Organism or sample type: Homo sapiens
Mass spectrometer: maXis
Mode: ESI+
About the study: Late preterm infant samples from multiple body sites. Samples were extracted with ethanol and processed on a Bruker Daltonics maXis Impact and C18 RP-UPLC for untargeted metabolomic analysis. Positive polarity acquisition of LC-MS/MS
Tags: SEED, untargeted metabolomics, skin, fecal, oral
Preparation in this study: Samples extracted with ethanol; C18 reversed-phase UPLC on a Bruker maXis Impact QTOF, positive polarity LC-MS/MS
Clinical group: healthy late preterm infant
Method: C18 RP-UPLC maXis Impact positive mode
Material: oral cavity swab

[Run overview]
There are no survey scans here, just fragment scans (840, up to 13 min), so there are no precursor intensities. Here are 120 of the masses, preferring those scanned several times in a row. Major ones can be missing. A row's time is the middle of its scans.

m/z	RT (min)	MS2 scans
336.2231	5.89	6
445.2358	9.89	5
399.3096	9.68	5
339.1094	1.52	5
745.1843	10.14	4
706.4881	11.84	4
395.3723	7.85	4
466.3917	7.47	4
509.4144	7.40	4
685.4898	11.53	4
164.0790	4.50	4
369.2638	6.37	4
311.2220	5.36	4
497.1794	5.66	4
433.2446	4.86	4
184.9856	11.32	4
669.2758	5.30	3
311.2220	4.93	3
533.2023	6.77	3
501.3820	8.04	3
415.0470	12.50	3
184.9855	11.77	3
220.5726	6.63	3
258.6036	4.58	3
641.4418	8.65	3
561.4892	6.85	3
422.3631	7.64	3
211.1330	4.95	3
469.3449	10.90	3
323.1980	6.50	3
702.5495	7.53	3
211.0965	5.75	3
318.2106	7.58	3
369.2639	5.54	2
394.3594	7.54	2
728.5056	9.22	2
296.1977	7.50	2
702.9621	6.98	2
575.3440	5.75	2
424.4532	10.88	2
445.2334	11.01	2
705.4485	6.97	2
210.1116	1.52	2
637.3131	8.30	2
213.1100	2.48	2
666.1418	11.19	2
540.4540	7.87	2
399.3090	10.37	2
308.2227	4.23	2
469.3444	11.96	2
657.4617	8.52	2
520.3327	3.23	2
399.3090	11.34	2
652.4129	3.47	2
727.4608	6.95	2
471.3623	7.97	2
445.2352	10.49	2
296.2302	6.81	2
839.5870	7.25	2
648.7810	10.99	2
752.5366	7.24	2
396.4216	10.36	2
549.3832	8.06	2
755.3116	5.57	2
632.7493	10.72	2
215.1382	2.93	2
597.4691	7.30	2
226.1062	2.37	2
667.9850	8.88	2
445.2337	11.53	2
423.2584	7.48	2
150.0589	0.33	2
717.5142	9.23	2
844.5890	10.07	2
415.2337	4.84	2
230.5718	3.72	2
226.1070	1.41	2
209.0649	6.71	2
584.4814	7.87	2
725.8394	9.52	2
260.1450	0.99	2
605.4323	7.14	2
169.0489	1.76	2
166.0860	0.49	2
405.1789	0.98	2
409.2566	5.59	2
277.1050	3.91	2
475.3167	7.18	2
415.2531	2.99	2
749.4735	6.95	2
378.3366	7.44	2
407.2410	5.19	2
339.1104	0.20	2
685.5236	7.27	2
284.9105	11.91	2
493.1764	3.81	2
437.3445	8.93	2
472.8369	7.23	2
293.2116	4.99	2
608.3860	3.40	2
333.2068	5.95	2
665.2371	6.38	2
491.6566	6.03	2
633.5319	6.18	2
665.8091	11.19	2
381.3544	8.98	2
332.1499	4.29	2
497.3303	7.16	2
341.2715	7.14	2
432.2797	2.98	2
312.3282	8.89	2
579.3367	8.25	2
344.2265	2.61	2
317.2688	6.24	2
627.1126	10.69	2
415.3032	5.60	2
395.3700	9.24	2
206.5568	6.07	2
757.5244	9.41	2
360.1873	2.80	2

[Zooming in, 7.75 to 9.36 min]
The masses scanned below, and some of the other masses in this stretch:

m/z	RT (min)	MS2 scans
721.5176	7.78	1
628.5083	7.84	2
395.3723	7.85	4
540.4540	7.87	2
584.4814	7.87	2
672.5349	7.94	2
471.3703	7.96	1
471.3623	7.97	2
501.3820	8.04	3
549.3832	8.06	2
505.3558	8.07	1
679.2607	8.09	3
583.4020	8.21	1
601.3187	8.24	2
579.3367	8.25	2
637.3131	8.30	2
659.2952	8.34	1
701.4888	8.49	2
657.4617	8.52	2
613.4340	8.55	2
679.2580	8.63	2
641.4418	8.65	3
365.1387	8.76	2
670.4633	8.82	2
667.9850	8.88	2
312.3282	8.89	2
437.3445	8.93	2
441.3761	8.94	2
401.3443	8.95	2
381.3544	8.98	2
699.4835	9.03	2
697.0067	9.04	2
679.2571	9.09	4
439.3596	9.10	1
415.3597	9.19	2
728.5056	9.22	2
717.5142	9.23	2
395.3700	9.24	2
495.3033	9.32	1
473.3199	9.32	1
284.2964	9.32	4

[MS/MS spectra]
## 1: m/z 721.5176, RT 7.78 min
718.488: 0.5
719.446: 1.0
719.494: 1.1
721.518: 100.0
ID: Ion formula probably C40H74NaO9+. Another ion of the same compound would help confirm this.

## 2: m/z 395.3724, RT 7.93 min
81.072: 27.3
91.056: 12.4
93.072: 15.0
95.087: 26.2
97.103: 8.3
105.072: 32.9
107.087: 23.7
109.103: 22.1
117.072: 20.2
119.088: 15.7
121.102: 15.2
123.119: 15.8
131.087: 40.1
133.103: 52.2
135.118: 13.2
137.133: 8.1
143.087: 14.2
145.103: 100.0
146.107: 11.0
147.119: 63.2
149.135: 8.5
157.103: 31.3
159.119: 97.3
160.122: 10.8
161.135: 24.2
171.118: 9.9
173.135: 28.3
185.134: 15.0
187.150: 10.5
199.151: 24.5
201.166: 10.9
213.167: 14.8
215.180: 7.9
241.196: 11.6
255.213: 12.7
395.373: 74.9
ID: Small ions: 137.133 C10H17+, 135.118 C10H15+, 121.102 C9H13+, 107.087 C8H11+, 95.087 C7H11+.

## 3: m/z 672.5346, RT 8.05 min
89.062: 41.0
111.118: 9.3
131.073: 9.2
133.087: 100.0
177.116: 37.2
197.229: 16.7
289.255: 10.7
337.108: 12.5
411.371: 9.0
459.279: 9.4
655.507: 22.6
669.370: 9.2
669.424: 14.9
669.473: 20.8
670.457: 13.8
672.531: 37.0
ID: Ion formula probably C38H74NO8+. This scan alone may not settle the call.
Fragment ions:
111.118 C8H15+
289.255 C20H33O+

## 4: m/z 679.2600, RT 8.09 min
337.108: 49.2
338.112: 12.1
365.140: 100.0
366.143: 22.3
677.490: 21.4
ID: Candidate ion formulas, none certain: C33H43O15+, score 0.47.

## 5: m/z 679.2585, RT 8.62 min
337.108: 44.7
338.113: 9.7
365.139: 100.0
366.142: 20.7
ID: Candidate ion formulas, none certain: C33H43O15+, score 0.52. Top candidate: [M+H]+ of C33H42O15. Assuming C33H43O15+: assigned ions: 365.139 C22H21O5+, 337.108 C20H17O5+.

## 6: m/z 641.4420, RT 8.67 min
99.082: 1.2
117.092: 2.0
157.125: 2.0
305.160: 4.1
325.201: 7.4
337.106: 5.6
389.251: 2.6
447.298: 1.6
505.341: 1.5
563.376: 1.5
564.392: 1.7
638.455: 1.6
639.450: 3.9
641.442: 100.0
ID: Small ions: 117.092 C6H13O2+, 99.082 C6H11O+.

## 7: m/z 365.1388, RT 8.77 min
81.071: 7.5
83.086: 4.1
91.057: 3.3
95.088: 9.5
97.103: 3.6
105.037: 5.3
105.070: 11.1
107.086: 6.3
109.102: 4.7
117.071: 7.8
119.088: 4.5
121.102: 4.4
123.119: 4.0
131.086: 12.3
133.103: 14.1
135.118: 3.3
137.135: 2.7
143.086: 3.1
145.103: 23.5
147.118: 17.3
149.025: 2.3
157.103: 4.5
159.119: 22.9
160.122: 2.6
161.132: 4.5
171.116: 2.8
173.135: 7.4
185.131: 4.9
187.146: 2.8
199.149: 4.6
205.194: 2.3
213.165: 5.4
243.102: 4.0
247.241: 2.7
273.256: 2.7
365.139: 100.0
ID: Ion formula probably C20H22NaO5+. Another ion of the same compound would help confirm this.
Fragment ions:
81.071 C6H9+
83.086 C6H11+
105.070 C8H9+
107.086 C8H11+
109.102 C8H13+
117.071 C9H9+
121.102 C9H13+
131.086 C10H11+
133.103 C10H13+
135.118 C10H15+
143.086 C11H11+
147.118 C11H15+
171.116 C13H15+
199.149 C15H19+
213.165 C16H21+
243.102 C15H15O3+
365.139 C20H22NaO5+ (precursor)

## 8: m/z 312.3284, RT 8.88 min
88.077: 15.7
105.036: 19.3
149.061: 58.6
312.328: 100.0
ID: Composition C20H42NO+; not identified further. This scan alone may not settle the call.

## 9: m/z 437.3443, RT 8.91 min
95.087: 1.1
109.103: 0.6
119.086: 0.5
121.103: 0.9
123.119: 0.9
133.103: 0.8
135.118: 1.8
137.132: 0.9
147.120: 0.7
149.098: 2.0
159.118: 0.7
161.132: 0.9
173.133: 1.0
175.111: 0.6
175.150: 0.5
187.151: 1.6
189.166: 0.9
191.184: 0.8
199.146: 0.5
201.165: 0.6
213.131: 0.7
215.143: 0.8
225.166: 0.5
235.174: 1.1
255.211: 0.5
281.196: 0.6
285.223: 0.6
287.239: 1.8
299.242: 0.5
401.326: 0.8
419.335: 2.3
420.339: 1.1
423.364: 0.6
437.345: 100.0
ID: Ion formula probably C30H45O2+.

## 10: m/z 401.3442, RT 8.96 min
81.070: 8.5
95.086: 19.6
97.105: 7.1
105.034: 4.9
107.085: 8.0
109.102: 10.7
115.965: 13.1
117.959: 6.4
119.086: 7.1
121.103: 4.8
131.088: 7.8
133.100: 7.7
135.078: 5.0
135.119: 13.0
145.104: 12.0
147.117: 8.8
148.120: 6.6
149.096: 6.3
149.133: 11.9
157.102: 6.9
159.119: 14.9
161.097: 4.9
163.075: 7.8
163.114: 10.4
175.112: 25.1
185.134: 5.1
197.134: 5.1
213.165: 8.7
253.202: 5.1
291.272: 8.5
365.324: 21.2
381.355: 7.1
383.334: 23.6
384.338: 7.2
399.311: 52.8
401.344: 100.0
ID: Composition C27H45O2+; not identified further. This scan alone may not settle the call.

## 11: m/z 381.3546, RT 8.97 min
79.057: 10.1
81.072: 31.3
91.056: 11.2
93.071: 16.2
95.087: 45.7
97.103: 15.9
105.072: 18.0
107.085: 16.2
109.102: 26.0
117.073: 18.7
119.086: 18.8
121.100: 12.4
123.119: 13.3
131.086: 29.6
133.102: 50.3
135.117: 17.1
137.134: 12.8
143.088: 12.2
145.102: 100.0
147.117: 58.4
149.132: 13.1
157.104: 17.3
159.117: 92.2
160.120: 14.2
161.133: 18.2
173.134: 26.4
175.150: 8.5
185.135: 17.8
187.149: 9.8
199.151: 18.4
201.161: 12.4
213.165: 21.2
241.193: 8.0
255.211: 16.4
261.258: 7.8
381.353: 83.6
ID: Ion C28H45+, likely [M+H-2H2O]+ of C28H48O2; structure open.
Fragment ions:
93.071 C7H9+
107.085 C8H11+
109.102 C8H13+
119.086 C9H11+
121.100 C9H13+
131.086 C10H11+
133.102 C10H13+
135.117 C10H15+
137.134 C10H17+
145.102 C11H13+
147.117 C11H15+
149.132 C11H17+
159.117 C12H15+
161.133 C12H17+
173.134 C13H17+
175.150 C13H19+
187.149 C14H19+
213.165 C16H21+
255.211 C19H27+
261.258 C19H33+
381.353 C28H45+ (precursor)

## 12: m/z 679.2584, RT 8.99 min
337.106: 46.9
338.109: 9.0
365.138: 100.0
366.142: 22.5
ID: Candidate ion formulas, none certain: C33H43O15+, score 0.52; C31H44NaO15+, score 0.12. Top candidate: [M+H]+ of C33H42O15. Assuming C33H43O15+: fragments: 365.138 C22H21O5+, 337.106 C20H17O5+.

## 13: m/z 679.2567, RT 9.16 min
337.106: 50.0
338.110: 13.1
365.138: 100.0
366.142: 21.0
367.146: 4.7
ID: Candidate ion formulas, none certain: C33H43O15+, score 0.39.

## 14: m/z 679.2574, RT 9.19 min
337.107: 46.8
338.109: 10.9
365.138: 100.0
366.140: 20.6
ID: Candidate ion formulas, none certain: C31H44NaO15+, score 0.11.

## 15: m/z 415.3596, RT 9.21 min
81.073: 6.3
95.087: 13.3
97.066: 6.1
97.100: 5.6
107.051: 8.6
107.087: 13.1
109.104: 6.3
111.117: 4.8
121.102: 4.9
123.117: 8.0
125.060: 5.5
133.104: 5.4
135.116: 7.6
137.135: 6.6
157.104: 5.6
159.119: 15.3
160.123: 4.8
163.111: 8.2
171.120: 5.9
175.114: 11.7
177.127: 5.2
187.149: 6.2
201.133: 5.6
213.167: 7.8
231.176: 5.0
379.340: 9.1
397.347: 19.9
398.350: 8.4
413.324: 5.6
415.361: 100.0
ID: Ion C28H47O2+, likely [M+H]+ of C28H46O2; structure open. Class: Steroids and steroid derivatives. This scan alone may not settle the call.
Fragment ions:
95.087 C7H11+
97.066 C6H9O+
107.087 C8H11+
111.117 C8H15+
121.102 C9H13+
123.117 C9H15+
125.060 C7H9O2+
135.116 C10H15+
163.111 C11H15O+
177.127 C12H17O+
187.149 C14H19+
231.176 C16H23O+
379.340 C28H43+
397.347 C28H45O+
415.361 C28H47O2+ (precursor)
Structure candidates for C28H46O2 [M+H]+, most likely first:
7-Ketocampesterol, CC(C)C(C)CCC(C)C1CCC2C3C(=O)C=C4CC(O)CCC4(C)C3CCC12C, p=16%
CCC(CCCC1CCC2C3C(=O)C=C4CC(O)CCC4(C)C3CCC12C)C(C)C, p=9%
CC(CCCC(C)(C)C)C1CCC2C3C(=O)C=C4CC(O)CCC4(C)C3CCC12C, p=6%
something else, p=69%

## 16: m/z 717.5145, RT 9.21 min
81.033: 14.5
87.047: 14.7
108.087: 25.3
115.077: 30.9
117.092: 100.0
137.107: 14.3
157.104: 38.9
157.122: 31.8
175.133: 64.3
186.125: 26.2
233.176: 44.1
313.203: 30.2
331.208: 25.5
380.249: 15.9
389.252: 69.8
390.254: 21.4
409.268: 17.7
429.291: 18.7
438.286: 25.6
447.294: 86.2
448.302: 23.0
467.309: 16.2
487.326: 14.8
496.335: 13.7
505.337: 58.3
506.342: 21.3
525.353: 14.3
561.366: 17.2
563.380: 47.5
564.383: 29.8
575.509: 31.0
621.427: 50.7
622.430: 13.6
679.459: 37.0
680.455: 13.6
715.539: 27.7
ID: Small ions: 115.077 C6H11O2+. Candidate ion formulas, none certain: C39H73O11+, score 0.13.

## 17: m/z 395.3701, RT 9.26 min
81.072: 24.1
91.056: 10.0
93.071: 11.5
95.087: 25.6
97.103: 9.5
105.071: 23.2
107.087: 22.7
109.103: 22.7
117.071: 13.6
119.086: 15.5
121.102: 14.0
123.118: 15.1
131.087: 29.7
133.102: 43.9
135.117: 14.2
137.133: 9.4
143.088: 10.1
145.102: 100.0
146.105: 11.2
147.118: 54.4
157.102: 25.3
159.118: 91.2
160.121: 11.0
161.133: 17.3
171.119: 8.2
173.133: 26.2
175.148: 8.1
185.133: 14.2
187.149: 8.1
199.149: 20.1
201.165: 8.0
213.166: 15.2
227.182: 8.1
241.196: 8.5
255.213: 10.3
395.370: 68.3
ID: Ion C29H47+, likely [M+H-2H2O]+ of C29H50O2; structure open. Class: Steroids and steroid derivatives.
Fragment ions:
93.071 C7H9+
95.087 C7H11+
97.103 C7H13+
105.071 C8H9+
107.087 C8H11+
109.103 C8H13+
117.071 C9H9+
119.086 C9H11+
121.102 C9H13+
123.118 C9H15+
131.087 C10H11+
133.102 C10H13+
135.117 C10H15+
137.133 C10H17+
145.102 C11H13+
147.118 C11H15+
157.102 C12H13+
159.118 C12H15+
161.133 C12H17+
171.119 C13H15+
173.133 C13H17+
175.148 C13H19+
185.133 C14H17+
187.149 C14H19+
199.149 C15H19+
201.165 C15H21+
213.166 C16H21+
241.196 C18H25+
255.213 C19H27+
395.370 C29H47+ (precursor)

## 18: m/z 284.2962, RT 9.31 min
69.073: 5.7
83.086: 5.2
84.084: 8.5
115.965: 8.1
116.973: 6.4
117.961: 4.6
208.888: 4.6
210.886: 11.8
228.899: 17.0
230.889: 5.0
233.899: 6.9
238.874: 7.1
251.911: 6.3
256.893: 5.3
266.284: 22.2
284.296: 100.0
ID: Ion C18H38NO+, likely [M+H]+ of C18H37NO; structure open.

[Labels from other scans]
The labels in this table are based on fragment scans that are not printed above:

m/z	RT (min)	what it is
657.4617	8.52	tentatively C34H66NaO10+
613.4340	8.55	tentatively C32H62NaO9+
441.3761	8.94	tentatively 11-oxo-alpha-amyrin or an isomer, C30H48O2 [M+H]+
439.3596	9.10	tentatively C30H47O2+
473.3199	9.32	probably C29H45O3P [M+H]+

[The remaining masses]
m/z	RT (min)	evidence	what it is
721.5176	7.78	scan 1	tentatively C40H74NaO9+
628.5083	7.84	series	likely an ethoxylated polymer, in a series with steps of C2H4O
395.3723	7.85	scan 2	unknown
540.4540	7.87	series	likely an ethoxylated polymer, in a series with steps of C2H4O
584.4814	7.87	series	likely an ethoxylated polymer, in a series with steps of C2H4O
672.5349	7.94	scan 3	tentatively C38H74NO8+, in a PEG-type series, so probably a contaminant
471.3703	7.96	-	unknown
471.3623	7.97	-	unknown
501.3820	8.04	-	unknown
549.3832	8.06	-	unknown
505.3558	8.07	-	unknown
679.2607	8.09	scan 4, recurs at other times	unknown (perhaps background, or a peak's tail)
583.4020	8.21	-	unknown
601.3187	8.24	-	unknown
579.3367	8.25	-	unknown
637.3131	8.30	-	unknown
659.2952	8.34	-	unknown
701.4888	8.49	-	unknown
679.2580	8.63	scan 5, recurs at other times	unknown (perhaps background, or a peak's tail)
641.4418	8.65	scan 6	unknown
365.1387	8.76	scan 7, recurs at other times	tentatively C20H22NaO5+ (perhaps background, or a peak's tail)
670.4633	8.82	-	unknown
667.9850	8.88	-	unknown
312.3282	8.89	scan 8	probably C20H42NO+
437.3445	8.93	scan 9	tentatively C30H45O2+
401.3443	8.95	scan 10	probably C27H45O2+
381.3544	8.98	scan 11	probably C28H48O2 [M+H-2H2O]+
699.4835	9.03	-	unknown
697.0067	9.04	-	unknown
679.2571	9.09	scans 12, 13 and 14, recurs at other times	unknown (perhaps background, or a peak's tail)
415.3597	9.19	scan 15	probably C28H46O2 [M+H]+
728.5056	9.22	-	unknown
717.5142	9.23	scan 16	unknown
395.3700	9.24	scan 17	probably C29H50O2 [M+H-2H2O]+
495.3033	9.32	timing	probably [M+Na]+ of the molecule that gives 473.3199 (C29H45O3P)
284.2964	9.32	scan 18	probably C18H37NO [M+H]+

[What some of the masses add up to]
- At 9.32 min, 2 masses probably come from one molecule, C29H45O3P: 473.3199 [M+H]+ and 495.3033 [M+Na]+.